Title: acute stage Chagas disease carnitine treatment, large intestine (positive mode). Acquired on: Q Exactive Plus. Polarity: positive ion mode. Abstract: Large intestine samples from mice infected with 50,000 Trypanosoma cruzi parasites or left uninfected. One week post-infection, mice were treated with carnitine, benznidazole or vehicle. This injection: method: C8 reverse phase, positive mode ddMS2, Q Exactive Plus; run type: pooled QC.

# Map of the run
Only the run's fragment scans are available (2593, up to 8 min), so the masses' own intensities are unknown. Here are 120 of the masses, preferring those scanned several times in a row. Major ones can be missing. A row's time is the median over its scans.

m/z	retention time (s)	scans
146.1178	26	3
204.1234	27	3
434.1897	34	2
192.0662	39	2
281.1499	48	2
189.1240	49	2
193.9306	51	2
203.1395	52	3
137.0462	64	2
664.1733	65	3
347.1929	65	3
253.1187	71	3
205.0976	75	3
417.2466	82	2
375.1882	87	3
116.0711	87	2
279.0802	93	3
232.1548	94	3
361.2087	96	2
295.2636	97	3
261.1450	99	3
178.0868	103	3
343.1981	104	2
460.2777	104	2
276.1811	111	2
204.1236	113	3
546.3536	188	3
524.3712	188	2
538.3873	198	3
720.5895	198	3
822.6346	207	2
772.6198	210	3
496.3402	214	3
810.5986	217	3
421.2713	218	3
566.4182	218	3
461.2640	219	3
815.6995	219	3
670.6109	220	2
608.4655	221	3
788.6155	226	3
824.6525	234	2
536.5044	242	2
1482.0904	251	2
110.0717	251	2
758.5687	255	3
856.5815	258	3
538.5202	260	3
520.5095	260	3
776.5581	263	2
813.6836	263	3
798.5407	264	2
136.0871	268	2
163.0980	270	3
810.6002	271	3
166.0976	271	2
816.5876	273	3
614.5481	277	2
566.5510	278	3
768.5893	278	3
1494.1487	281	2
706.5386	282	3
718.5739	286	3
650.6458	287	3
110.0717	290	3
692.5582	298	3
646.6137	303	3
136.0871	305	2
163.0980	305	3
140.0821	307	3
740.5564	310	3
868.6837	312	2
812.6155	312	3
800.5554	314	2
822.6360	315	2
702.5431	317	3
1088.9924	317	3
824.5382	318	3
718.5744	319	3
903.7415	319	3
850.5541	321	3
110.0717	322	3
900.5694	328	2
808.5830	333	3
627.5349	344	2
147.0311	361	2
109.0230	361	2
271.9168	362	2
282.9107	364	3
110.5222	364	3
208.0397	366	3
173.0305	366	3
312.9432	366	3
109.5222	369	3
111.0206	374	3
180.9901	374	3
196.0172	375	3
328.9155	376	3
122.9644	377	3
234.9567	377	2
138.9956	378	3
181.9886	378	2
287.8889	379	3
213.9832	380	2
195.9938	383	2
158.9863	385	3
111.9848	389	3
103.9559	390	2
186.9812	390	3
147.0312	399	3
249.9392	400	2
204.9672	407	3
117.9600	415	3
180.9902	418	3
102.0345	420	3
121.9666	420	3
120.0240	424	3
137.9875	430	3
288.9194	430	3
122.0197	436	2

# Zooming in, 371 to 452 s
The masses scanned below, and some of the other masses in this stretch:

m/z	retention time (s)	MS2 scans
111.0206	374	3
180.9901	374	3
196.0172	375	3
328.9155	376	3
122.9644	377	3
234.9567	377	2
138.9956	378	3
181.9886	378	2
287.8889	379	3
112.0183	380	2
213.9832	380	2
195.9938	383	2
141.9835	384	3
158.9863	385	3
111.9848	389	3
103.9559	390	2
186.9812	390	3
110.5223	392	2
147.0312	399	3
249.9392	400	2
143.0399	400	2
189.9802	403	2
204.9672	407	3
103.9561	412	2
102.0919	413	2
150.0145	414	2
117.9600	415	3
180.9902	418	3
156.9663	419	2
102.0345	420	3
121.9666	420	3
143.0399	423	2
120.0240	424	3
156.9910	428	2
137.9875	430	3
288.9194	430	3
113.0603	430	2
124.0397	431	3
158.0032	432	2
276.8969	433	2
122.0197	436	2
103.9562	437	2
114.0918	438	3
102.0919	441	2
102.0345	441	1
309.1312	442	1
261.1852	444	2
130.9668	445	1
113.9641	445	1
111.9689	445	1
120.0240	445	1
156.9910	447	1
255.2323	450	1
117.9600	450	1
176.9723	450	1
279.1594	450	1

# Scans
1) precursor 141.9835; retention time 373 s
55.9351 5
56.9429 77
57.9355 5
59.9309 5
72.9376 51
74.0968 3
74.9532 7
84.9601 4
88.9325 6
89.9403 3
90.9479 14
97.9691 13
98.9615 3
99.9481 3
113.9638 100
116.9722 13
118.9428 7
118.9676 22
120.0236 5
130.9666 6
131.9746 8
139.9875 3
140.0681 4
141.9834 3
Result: Reads as inorganic or metal-containing ion. (p = 0.80)

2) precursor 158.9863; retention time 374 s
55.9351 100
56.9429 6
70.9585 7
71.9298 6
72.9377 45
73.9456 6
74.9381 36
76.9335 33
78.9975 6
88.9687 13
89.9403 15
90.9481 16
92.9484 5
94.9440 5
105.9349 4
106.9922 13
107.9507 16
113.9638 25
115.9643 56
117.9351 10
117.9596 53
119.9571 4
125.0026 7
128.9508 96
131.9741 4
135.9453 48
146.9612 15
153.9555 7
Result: Reads as inorganic or metal-containing ion. (p = 0.80)

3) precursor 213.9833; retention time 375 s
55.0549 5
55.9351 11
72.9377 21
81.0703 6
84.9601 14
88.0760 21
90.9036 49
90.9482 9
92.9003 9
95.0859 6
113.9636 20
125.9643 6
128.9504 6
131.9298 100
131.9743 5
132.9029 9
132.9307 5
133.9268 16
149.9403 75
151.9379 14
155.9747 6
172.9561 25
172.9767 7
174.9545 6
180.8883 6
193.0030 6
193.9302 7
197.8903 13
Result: Reads as inorganic or metal-containing ion. (p = 0.80)

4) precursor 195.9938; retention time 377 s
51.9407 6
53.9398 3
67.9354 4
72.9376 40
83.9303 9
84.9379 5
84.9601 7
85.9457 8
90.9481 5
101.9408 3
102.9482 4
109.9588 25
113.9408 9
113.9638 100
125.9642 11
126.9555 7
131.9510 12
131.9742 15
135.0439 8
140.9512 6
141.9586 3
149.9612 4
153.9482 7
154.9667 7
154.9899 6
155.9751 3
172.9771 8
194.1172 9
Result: Reads as inorganic or metal-containing ion. (p = 0.80)

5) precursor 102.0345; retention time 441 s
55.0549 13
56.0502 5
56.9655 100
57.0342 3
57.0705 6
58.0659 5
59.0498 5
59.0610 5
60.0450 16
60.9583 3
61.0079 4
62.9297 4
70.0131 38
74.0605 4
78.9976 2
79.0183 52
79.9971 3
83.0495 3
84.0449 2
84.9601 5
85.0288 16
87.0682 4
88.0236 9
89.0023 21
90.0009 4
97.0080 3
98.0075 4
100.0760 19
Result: No confident formula. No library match.

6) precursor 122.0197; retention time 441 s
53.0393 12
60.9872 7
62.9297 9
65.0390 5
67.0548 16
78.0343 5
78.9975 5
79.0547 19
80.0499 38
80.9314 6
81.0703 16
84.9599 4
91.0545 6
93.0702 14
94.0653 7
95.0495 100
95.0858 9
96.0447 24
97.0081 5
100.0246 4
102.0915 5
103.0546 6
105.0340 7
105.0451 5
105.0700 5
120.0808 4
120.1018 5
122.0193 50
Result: No confident formula. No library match.

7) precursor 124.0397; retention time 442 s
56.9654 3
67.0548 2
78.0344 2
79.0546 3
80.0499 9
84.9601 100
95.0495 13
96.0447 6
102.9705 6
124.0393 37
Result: The ion is C6H6NO2+. Some main peaks are unassigned, so the spectrum may be mixed.

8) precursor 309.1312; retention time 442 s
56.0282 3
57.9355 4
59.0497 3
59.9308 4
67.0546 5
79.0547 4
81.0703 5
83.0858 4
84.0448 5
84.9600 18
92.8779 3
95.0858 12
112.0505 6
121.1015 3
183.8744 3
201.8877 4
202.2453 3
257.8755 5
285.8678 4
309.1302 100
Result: Best ion formula, uncertain: C12H17N6O4+. This spectrum alone may not be enough to confirm it.

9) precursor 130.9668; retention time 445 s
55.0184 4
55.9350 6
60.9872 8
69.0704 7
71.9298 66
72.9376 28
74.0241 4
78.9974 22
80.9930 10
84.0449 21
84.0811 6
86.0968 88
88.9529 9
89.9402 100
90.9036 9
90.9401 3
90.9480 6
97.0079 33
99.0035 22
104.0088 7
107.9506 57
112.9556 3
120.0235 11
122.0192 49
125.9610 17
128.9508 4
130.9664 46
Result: Probably not a sample metabolite as such: iron adduct ion, FeC2H5NO2+. (p = 0.97)

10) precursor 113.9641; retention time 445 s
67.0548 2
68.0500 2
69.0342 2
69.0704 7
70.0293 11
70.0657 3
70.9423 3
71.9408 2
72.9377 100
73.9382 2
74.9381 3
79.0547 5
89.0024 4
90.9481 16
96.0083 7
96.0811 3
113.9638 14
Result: No confident formula. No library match.

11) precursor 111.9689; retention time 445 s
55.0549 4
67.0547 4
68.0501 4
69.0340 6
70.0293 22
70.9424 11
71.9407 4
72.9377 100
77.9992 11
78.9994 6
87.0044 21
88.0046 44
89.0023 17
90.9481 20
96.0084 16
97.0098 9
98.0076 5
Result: No confident formula. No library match.

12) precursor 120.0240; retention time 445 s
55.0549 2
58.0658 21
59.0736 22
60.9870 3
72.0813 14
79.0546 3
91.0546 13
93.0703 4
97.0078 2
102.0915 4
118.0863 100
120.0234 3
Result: No confident formula. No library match.

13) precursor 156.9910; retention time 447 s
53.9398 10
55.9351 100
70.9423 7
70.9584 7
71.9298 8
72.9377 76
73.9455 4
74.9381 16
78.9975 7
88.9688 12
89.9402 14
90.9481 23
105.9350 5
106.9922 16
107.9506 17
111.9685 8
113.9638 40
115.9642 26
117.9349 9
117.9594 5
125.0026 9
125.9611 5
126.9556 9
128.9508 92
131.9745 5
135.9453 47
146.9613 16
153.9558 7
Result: Reads as inorganic or metal-containing ion. (p = 0.80)

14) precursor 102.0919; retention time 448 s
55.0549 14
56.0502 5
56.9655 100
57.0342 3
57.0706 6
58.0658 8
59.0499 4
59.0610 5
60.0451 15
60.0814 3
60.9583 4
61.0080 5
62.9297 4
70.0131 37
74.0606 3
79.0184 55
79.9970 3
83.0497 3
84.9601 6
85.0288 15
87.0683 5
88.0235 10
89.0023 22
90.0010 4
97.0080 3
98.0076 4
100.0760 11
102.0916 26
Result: Best ion formula, uncertain: C5H12NO+. Some main peaks are unassigned, so the spectrum may be mixed.

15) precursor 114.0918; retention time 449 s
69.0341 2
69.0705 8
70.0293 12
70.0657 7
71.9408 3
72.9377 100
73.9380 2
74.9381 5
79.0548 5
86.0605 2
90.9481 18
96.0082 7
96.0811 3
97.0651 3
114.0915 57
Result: C6H12NO+; most likely C6H11NO as [M+H]+. No structure assigned.

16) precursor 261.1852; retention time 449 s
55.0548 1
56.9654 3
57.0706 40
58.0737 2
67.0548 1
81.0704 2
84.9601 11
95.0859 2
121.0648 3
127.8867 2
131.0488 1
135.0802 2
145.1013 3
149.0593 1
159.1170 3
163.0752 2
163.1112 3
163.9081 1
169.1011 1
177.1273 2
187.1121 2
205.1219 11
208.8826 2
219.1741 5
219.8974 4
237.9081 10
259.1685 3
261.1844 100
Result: The ion is C17H25O2+. A better scan would help confirm this. (p = 0.93).
Peak assignments: 57.0706 C4H9+; 81.0704 C6H9+ (C11H16O2 lost); 95.0859 C7H11+ (C10H14O2 lost); 121.0648 C8H9O+ (C9H16O lost); 135.0802 C9H11O+ (C8H14O lost); 145.1013 C11H13+ (C6H12O2 lost); 159.1170 C12H15+ (C5H10O2 lost); 163.0752 C10H11O2+ (C7H14 lost); 163.1112 C11H15O+ (C6H10O lost); 177.1273 C12H17O+ (C5H8O lost); 205.1219 C13H17O2+ (C4H8 lost); 219.1741 C15H23O+ (C2H2O lost); 261.1844 C17H25O2+ precursor

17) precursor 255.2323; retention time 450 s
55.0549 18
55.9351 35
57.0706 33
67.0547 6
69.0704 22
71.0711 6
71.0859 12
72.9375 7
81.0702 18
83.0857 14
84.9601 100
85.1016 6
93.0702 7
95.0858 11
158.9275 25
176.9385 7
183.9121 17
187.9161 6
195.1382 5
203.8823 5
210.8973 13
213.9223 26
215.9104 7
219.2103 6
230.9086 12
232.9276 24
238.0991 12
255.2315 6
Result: The ion is C16H31O2+. Some main peaks are unassigned, so the spectrum may be mixed.

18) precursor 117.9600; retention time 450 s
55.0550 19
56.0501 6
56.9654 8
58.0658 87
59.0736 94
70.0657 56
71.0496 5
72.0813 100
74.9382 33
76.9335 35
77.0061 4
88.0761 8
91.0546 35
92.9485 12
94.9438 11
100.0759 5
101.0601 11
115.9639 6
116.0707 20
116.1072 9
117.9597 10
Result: No confident formula. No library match.

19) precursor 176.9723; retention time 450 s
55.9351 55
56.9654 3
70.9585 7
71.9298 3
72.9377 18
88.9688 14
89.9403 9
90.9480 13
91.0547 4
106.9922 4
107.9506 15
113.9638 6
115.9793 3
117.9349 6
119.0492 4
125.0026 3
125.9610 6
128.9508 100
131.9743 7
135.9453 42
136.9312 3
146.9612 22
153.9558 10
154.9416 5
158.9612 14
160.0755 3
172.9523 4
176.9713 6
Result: Reads as inorganic or metal-containing ion. (p = 0.80)

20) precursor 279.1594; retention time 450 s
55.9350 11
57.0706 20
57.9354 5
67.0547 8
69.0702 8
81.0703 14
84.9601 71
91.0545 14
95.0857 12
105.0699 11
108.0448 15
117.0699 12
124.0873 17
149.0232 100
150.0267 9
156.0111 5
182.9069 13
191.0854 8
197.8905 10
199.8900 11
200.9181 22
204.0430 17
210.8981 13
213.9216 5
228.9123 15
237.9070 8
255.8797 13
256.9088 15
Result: The ion is C16H23O4+.

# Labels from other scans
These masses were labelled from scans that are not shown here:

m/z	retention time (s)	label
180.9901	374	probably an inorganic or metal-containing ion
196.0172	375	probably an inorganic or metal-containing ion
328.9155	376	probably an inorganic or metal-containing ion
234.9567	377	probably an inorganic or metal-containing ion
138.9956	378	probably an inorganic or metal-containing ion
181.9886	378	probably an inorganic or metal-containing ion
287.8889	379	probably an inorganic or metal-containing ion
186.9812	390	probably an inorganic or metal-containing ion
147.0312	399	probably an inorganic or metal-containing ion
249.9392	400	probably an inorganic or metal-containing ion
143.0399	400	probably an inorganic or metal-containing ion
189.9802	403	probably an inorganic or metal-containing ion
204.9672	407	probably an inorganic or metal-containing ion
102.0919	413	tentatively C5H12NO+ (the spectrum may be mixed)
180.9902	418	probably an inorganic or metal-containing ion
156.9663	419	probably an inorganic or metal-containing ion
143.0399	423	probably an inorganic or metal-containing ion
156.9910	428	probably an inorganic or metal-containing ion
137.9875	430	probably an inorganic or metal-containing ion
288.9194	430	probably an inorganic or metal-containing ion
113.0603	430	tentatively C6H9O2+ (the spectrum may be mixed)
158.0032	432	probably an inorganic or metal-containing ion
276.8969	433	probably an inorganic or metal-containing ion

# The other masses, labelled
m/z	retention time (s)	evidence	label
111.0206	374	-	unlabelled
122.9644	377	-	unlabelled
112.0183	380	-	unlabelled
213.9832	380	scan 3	probably an inorganic or metal-containing ion
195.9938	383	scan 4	probably an inorganic or metal-containing ion
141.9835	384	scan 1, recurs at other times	probably an inorganic or metal-containing ion (perhaps background, or a peak's tail)
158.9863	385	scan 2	probably an inorganic or metal-containing ion
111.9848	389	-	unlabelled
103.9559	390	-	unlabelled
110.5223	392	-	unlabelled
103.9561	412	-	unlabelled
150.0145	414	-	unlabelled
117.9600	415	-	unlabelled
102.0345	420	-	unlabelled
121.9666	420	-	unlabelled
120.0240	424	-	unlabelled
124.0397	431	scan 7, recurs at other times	probably C6H6NO2+ (the spectrum may be mixed) (perhaps background, or a peak's tail)
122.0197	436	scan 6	unlabelled
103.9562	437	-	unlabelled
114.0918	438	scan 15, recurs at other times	probably C6H11NO [M+H]+ (perhaps background, or a peak's tail)
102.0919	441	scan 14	tentatively C5H12NO+ (the spectrum may be mixed)
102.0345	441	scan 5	unlabelled
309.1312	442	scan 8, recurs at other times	tentatively C12H17N6O4+ (perhaps background, or a peak's tail)
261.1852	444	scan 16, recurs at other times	probably C17H25O2+ (perhaps background, or a peak's tail)
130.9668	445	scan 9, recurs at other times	probably an iron adduct ion (perhaps background, or a peak's tail)
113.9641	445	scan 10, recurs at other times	unlabelled (perhaps background, or a peak's tail)
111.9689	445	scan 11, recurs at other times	unlabelled (perhaps background, or a peak's tail)
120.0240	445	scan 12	unlabelled
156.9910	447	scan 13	probably an inorganic or metal-containing ion
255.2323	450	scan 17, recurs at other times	probably C16H31O2+ (the spectrum may be mixed) (perhaps background, or a peak's tail)
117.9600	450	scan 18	unlabelled
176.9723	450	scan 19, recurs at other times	probably an inorganic or metal-containing ion (perhaps background, or a peak's tail)
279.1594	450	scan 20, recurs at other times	probably C16H23O4+ (perhaps background, or a peak's tail)